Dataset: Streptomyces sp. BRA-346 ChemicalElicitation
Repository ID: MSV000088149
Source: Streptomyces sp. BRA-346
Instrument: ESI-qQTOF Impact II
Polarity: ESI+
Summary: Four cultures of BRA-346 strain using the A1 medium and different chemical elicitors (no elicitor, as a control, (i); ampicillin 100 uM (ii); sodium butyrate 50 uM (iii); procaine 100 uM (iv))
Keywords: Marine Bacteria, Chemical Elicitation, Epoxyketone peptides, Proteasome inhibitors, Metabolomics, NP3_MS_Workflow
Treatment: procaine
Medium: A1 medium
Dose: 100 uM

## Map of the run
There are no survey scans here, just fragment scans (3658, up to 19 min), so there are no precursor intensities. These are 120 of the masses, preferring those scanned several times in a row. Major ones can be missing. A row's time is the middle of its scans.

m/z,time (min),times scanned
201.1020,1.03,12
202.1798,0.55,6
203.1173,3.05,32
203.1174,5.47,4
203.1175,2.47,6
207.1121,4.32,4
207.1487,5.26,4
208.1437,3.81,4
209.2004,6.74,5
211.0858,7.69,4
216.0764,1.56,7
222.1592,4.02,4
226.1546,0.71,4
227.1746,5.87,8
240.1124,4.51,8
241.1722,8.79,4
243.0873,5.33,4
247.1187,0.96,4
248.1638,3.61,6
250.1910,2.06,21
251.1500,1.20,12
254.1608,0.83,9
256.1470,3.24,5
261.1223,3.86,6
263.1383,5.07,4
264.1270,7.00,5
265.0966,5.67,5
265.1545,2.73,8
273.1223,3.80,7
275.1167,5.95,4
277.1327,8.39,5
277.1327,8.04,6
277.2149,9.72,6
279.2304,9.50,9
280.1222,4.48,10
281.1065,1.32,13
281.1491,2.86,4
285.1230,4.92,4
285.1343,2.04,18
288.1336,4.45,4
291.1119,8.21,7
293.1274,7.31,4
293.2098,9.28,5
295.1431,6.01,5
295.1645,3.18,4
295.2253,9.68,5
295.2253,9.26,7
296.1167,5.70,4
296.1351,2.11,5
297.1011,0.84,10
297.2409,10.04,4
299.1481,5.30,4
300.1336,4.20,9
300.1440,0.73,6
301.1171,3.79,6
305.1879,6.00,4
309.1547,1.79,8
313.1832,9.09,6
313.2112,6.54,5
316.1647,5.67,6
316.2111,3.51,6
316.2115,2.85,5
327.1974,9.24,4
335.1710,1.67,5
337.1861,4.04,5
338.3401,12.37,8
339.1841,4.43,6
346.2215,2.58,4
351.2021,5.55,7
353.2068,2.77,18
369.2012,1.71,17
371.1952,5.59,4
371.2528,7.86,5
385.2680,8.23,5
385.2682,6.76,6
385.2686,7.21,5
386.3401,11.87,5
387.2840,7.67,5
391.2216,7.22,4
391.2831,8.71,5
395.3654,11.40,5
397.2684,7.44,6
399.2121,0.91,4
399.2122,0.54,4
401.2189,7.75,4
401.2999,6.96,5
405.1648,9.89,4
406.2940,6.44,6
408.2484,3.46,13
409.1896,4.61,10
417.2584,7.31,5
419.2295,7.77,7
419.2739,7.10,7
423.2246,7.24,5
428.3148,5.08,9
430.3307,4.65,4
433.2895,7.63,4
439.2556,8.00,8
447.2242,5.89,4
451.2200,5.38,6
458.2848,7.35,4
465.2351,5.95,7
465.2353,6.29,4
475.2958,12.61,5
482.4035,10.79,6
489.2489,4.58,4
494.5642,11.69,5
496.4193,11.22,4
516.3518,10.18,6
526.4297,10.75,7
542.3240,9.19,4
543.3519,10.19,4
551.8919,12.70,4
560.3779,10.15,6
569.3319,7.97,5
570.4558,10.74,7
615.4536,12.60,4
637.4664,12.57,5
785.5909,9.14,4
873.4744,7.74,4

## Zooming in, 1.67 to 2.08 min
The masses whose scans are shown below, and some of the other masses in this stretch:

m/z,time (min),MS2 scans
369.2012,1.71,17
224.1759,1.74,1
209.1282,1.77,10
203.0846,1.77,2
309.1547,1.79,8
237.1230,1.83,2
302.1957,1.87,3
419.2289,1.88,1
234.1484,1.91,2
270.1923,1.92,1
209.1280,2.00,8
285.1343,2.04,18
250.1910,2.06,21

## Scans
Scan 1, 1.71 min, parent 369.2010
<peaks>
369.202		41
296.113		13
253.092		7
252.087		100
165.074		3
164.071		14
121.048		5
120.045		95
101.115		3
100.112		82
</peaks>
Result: [M+H]+ of C18H28N2O6, probably CCN(CC)CCOC(=O)c1ccc(NC2OCC(O)C(O)C2O)cc1. (p = 0.72).
Structure candidates for C18H28N2O6 [M+H]+, most likely first: CCN(CC)CCOC(=O)c1ccc(NC2OCC(O)C(O)C2O)cc1 72%; other 28%
Peak assignments: 369.202 = precursor; 296.113 = C14H18NO6+ loss of C4H11N; 252.087 = C12H14NO5+; 164.071 = C9H10NO2+; 120.045 = C7H6NO+; 100.112 = C6H14N+

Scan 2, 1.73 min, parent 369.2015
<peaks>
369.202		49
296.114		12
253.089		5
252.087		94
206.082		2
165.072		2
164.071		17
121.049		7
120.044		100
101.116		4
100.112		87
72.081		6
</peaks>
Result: [M+H]+ of C18H28N2O6, probably CCN(CC)CCOC(=O)c1ccc(NC2OCC(O)C(O)C2O)cc1. (p = 0.72). Likely class: Benzene and substituted derivatives.
Structure candidates for C18H28N2O6 [M+H]+, most likely first: CCN(CC)CCOC(=O)c1ccc(NC2OCC(O)C(O)C2O)cc1 72%; other 28%
Peak assignments: 369.202 = precursor; 296.114 = C14H18NO6+ loss of C4H11N; 252.087 = C12H14NO5+; 164.071 = C9H10NO2+; 120.044 = C7H6NO+; 100.112 = C6H14N+; 72.081 = C4H10N+

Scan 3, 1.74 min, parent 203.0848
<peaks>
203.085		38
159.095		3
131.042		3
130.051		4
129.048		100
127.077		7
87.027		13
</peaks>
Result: Ion C8H15N2O2S+, likely [M+H]+ of C8H14N2O2S; structure open. (p = 0.78).
Peak assignments: 203.085 = precursor; 129.048 = C5H9N2S+ loss of C3H6O2; 87.027 = C4H7S+

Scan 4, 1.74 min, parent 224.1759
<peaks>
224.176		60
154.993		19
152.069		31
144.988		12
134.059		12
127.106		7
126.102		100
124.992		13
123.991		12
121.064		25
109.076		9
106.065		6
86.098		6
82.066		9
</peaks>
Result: Fragments with one fitting formula: 109.076 C6H9N2+, 106.065 C7H8N+, 82.066 C5H8N+.

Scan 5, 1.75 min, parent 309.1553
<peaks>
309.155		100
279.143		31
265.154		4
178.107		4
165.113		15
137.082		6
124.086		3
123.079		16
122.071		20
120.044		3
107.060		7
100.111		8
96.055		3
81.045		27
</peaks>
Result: Tentative composition C14H21N4O4+. (p = 0.61).
Peak assignments: 309.155 = precursor; 279.143 = C13H19N4O3+ loss of CH2O; 178.107 = C7H16NO4+; 137.082 = C6H9N4+; 124.086 = C6H10N3+; 123.079 = C6H9N3+•; 122.071 = C6H8N3+; 120.044 = C7H6NO+; 107.060 = C6H7N2+; 100.111 = C6H14N+; 96.055 = C4H6N3+; 81.045 = C4H5N2+

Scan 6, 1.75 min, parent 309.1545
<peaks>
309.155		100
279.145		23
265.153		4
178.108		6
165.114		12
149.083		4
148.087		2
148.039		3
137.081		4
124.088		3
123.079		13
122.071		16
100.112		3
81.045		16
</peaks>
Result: Tentative composition C14H21N4O4+. (p = 0.61).
Peak assignments: 309.155 = precursor; 279.145 = C13H19N4O3+ loss of CH2O; 178.108 = C7H16NO4+; 149.083 = C7H9N4+; 148.087 = C8H10N3+; 148.039 = C8H6NO2+; 123.079 = C8H11O+; 122.071 = C6H8N3+; 100.112 = C6H14N+; 81.045 = C4H5N2+

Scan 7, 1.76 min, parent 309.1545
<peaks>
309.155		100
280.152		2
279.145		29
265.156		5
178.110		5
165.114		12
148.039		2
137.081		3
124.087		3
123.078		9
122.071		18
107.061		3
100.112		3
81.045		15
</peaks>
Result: Tentative composition C14H21N4O4+. (p = 0.61).
Peak assignments: 309.155 = precursor; 279.145 = C13H19N4O3+ loss of CH2O; 178.110 = C10H14N2O+•; 165.114 = C8H13N4+; 148.039 = C8H6NO2+; 124.087 = C6H10N3+; 123.078 = C6H9N3+•; 122.071 = C6H8N3+; 107.061 = C6H7N2+; 100.112 = C6H14N+; 81.045 = C4H5N2+

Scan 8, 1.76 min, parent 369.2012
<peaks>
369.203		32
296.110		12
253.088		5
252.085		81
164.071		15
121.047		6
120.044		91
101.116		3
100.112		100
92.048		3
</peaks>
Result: [M+H]+ of C18H28N2O6, probably CCN(CC)CCOC(=O)c1ccc(NC2OCC(O)C(O)C2O)cc1. (p = 0.72).
Structure candidates for C18H28N2O6 [M+H]+, most likely first: CCN(CC)CCOC(=O)c1ccc(NC2OCC(O)C(O)C2O)cc1 72%; other 28%
Peak assignments: 369.203 = precursor; 296.110 = C14H18NO6+ loss of C4H11N; 252.085 = C12H14NO5+; 164.071 = C9H10NO2+; 120.044 = C7H6NO+; 100.112 = C6H14N+

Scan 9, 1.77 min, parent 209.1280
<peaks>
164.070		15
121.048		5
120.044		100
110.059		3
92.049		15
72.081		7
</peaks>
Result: The ion is C11H17N2O2+. (p = 0.98). Likely class: Benzene and substituted derivatives.
Peak assignments: 164.070 = C9H10NO2+ loss of C2H7N; 120.044 = C7H6NO+ loss of C4H11NO; 92.049 = C6H6N+; 72.081 = C4H10N+

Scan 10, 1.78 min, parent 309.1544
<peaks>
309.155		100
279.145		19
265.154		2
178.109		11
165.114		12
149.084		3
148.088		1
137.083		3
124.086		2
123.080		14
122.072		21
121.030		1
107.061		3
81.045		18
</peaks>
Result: Tentative composition C14H21N4O4+. (p = 0.61).
Peak assignments: 309.155 = precursor; 279.145 = C13H19N4O3+ loss of CH2O; 178.109 = C10H14N2O+•; 165.114 = C10H15NO+•; 149.084 = C9H11NO+•; 137.083 = C6H9N4+; 124.086 = C6H10N3+; 123.080 = C8H11O+; 122.072 = C6H8N3+; 107.061 = C6H7N2+; 81.045 = C4H5N2+

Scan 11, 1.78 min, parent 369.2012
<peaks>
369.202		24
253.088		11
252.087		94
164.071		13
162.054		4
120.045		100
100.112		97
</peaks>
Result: [M+H]+ of C18H28N2O6, probably CCN(CC)CCOC(=O)c1ccc(NC2OCC(O)C(O)C2O)cc1. (p = 0.72). Likely class: Benzene and substituted derivatives.
Structure candidates for C18H28N2O6 [M+H]+, most likely first: CCN(CC)CCOC(=O)c1ccc(NC2OCC(O)C(O)C2O)cc1 72%; other 28%
Peak assignments: 369.202 = precursor; 252.087 = C12H14NO5+; 164.071 = C9H10NO2+; 120.045 = C7H6NO+; 100.112 = C6H14N+

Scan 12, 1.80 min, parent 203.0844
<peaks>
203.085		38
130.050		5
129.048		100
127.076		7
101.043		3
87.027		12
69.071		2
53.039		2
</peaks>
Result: Ion C8H15N2O2S+, likely [M+H]+ of C8H14N2O2S; structure open. (p = 0.78). Likely class: Carboxylic acids and derivatives.
Peak assignments: 203.085 = precursor; 129.048 = C5H9N2S+ loss of C3H6O2; 127.076 = C7H11O2+ loss of CH4N2S; 87.027 = C4H7S+

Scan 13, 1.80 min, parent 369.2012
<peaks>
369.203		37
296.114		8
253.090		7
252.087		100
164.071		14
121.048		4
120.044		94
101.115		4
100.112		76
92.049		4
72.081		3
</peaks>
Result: [M+H]+ of C18H28N2O6, probably CCN(CC)CCOC(=O)c1ccc(NC2OCC(O)C(O)C2O)cc1. (p = 0.72).
Structure candidates for C18H28N2O6 [M+H]+, most likely first: CCN(CC)CCOC(=O)c1ccc(NC2OCC(O)C(O)C2O)cc1 72%; other 28%
Peak assignments: 369.203 = precursor; 252.087 = C12H14NO5+; 164.071 = C9H10NO2+; 120.044 = C7H6NO+; 100.112 = C6H14N+

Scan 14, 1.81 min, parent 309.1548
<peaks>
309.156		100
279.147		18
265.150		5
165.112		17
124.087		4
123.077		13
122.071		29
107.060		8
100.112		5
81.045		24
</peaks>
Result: Tentative composition C14H21N4O4+. (p = 0.61).
Peak assignments: 309.156 = precursor; 124.087 = C6H10N3+; 122.071 = C6H8N3+; 107.060 = C6H7N2+; 100.112 = C6H14N+; 81.045 = C4H5N2+

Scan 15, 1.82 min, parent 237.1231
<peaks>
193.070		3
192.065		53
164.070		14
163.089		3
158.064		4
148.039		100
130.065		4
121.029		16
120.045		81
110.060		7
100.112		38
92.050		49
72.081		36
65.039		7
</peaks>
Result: Ion C12H17N2O3+, likely [M+H]+ of C12H16N2O3; structure open. (p = 0.92).
Structure candidates for C12H16N2O3 [M+H]+, most likely first: CN(C)CCOC(=O)c1ccc(NC=O)cc1 (in silico) 17%; other 83%
Peak assignments: 192.065 = C10H10NO3+ loss of C2H7N; 164.070 = C9H10NO2+ loss of C3H7NO; 148.039 = C8H6NO2+ loss of C4H11NO; 130.065 = C9H8N+; 120.045 = C7H6NO+; 110.060 = C6H8NO+; 100.112 = C6H14N+; 92.050 = C6H6N+; 72.081 = C4H10N+; 65.039 = C5H5+

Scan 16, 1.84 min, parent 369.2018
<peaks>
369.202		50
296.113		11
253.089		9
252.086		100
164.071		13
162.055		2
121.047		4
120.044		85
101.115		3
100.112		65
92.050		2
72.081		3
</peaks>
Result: [M+H]+ of C18H28N2O6, probably CCN(CC)CCOC(=O)c1ccc(NC2OCC(O)C(O)C2O)cc1. (p = 0.72).
Structure candidates for C18H28N2O6 [M+H]+, most likely first: CCN(CC)CCOC(=O)c1ccc(NC2OCC(O)C(O)C2O)cc1 72%; other 28%
Peak assignments: 369.202 = precursor; 296.113 = C14H18NO6+ loss of C4H11N; 252.086 = C12H14NO5+; 164.071 = C9H10NO2+; 120.044 = C7H6NO+; 100.112 = C6H14N+

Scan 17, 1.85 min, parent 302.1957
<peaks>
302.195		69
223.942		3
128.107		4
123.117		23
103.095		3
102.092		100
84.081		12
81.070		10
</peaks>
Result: Tentatively CC1(C)CC(OC(=O)CCC(=O)O)CC(C)(C)N1CCO (C15H27NO5, [M+H]+). (p = 0.65).
Structure candidates for C15H27NO5 [M+H]+, most likely first: CC1(C)CC(OC(=O)CCC(=O)O)CC(C)(C)N1CCO 65%; CC1(C)CC(O)CC(C)(C)N1CCOC(=O)CCC(=O)O 5%; CCON1C(C)(C)CC(OC(=O)CCC(=O)O)CC1(C)C 4%; CC(O)N1C(C)(C)CC(OC(=O)CCC(=O)O)CC1(C)C 3%; other 23%
Peak assignments: 302.195 = precursor; 128.107 = C7H14NO+; 123.117 = C9H15+; 102.092 = C5H12NO+; 84.081 = C5H10N+; 81.070 = C6H9+

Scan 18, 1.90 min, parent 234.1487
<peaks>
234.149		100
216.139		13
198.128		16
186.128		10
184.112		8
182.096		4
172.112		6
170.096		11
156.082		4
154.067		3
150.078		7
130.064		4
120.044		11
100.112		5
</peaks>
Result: The ion is C14H20NO2+. (p = 1.00).
Peak assignments: 234.149 = precursor; 216.139 = C14H18NO+ loss of H2O; 198.128 = C14H16N+ loss of 2 H2O; 186.128 = C13H16N+ loss of CH4O2; 184.112 = C13H14N+; 182.096 = C13H12N+; 172.112 = C12H14N+ loss of C2H6O2; 170.096 = C12H12N+; 130.064 = C9H8N+; 120.044 = C7H6NO+; 100.112 = C6H14N+

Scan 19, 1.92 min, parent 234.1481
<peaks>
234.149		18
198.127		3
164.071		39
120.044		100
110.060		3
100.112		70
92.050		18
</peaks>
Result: The ion is C14H20NO2+. (p = 0.94).
Peak assignments: 234.149 = precursor; 164.071 = C9H10NO2+ loss of C5H10; 120.044 = C7H6NO+; 100.112 = C6H14N+; 92.050 = C6H6N+

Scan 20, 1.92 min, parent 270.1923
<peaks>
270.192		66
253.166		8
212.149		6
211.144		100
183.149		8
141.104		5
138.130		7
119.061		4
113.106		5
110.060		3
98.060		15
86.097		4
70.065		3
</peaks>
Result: Ion C12H24N5O2+, likely [M+H]+ of C12H23N5O2; structure open. (p = 0.97).
Structure candidates for C12H23N5O2 [M+H]+, most likely first: cyclo(L-Leu-Arg), CC(C)CC1NC(=O)C(CCCNC(=N)N)NC1=O 44%; CCC(C)C1NC(=O)C(CCCNC(=N)N)NC1=O (in silico) 7%; other 49%
Peak assignments: 270.192 = precursor; 253.166 = C12H21N4O2+ loss of NH3; 211.144 = C11H19N2O2+ loss of CH5N3; 183.149 = C10H19N2O+ loss of C2H5N3O; 113.106 = C6H13N2+; 98.060 = C5H8NO+; 86.097 = C5H12N+

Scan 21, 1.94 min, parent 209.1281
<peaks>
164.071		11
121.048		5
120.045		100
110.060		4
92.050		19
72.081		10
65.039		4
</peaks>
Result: The ion is C11H17N2O2+. (p = 0.98).
Peak assignments: 164.071 = C9H10NO2+ loss of C2H7N; 120.045 = C7H6NO+ loss of C4H11NO; 92.050 = C6H6N+; 72.081 = C4H10N+; 65.039 = C5H5+

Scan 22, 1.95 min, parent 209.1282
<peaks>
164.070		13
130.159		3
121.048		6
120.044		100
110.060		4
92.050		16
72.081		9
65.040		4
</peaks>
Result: The ion is C11H17N2O2+. (p = 0.98).
Peak assignments: 164.070 = C9H10NO2+ loss of C2H7N; 120.044 = C7H6NO+ loss of C4H11NO; 110.060 = C6H8NO+ loss of C5H9NO; 92.050 = C6H6N+; 72.081 = C4H10N+

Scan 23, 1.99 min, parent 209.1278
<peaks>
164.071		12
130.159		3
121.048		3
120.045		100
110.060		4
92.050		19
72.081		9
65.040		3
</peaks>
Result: The ion is C11H17N2O2+. (p = 0.98).
Peak assignments: 164.071 = C9H10NO2+ loss of C2H7N; 120.045 = C7H6NO+ loss of C4H11NO; 110.060 = C6H8NO+ loss of C5H9NO; 92.050 = C6H6N+; 72.081 = C4H10N+

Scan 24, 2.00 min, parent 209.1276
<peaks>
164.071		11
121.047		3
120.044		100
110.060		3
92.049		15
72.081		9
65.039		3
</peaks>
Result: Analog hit: Procaine | CCN(CC)CCOC(=O)c1ccc(N)cc1 | [M+H]+ | delta -28.0313 | -C2H4. (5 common, 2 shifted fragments) Ion C11H17N2O2+, neutral C11H16N2O2. The link is tentative.
Peak assignments: 164.071 = C9H10NO2+ loss of C2H7N; 120.044 = C7H6NO+ loss of C4H11NO; 110.060 = C6H8NO+ loss of C5H9NO; 92.049 = C6H6N+; 72.081 = C4H10N+

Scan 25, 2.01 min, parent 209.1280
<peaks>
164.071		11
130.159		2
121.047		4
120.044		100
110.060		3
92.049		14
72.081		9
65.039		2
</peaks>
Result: The ion is C11H17N2O2+. (p = 0.98). Likely class: Benzene and substituted derivatives.
Peak assignments: 164.071 = C9H10NO2+ loss of C2H7N; 120.044 = C7H6NO+ loss of C4H11NO; 92.049 = C6H6N+; 72.081 = C4H10N+

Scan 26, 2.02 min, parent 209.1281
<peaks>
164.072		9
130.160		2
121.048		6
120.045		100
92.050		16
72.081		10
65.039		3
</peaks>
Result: The ion is C11H17N2O2+. (p = 0.98). Likely class: Benzene and substituted derivatives.
Peak assignments: 120.045 = C7H6NO+ loss of C4H11NO; 92.050 = C6H6N+; 72.081 = C4H10N+

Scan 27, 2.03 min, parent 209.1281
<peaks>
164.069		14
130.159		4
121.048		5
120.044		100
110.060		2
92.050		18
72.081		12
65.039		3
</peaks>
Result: The ion is C11H17N2O2+. (p = 0.98).
Peak assignments: 164.069 = C9H10NO2+ loss of C2H7N; 120.044 = C7H6NO+ loss of C4H11NO; 92.050 = C6H6N+; 72.081 = C4H10N+

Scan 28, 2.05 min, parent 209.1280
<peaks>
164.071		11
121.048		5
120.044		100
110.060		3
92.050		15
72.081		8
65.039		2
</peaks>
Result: The ion is C11H17N2O2+. (p = 0.98). Likely class: Benzene and substituted derivatives.
Peak assignments: 164.071 = C9H10NO2+ loss of C2H7N; 120.044 = C7H6NO+ loss of C4H11NO; 92.050 = C6H6N+; 72.081 = C4H10N+

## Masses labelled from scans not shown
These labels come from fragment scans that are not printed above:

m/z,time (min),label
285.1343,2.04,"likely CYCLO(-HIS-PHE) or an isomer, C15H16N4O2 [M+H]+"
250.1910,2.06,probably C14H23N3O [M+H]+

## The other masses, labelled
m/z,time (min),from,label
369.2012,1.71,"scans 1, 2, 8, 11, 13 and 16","likely CCN(CC)CCOC(=O)c1ccc(NC2OCC(O)C(O)C2O)cc1, C18H28N2O6 [M+H]+"
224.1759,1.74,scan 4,unlabelled
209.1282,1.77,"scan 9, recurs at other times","C11H17N2O2+ (perhaps background, or a peak's tail)"
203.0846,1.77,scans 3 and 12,probably C8H14N2O2S [M+H]+
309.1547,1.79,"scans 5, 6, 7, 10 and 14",tentatively C14H21N4O4+
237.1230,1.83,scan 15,probably C12H16N2O3 [M+H]+
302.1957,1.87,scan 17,"tentatively CC1(C)CC(OC(=O)CCC(=O)O)CC(C)(C)N1CCO, C15H27NO5 [M+H]+, usually a lab contaminant"
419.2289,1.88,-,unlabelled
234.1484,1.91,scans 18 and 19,C14H20NO2+
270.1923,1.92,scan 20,probably C12H23N5O2 [M+H]+
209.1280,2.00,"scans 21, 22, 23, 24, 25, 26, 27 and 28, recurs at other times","probably C11H16N2O2 [M+H]+ (perhaps background, or a peak's tail)"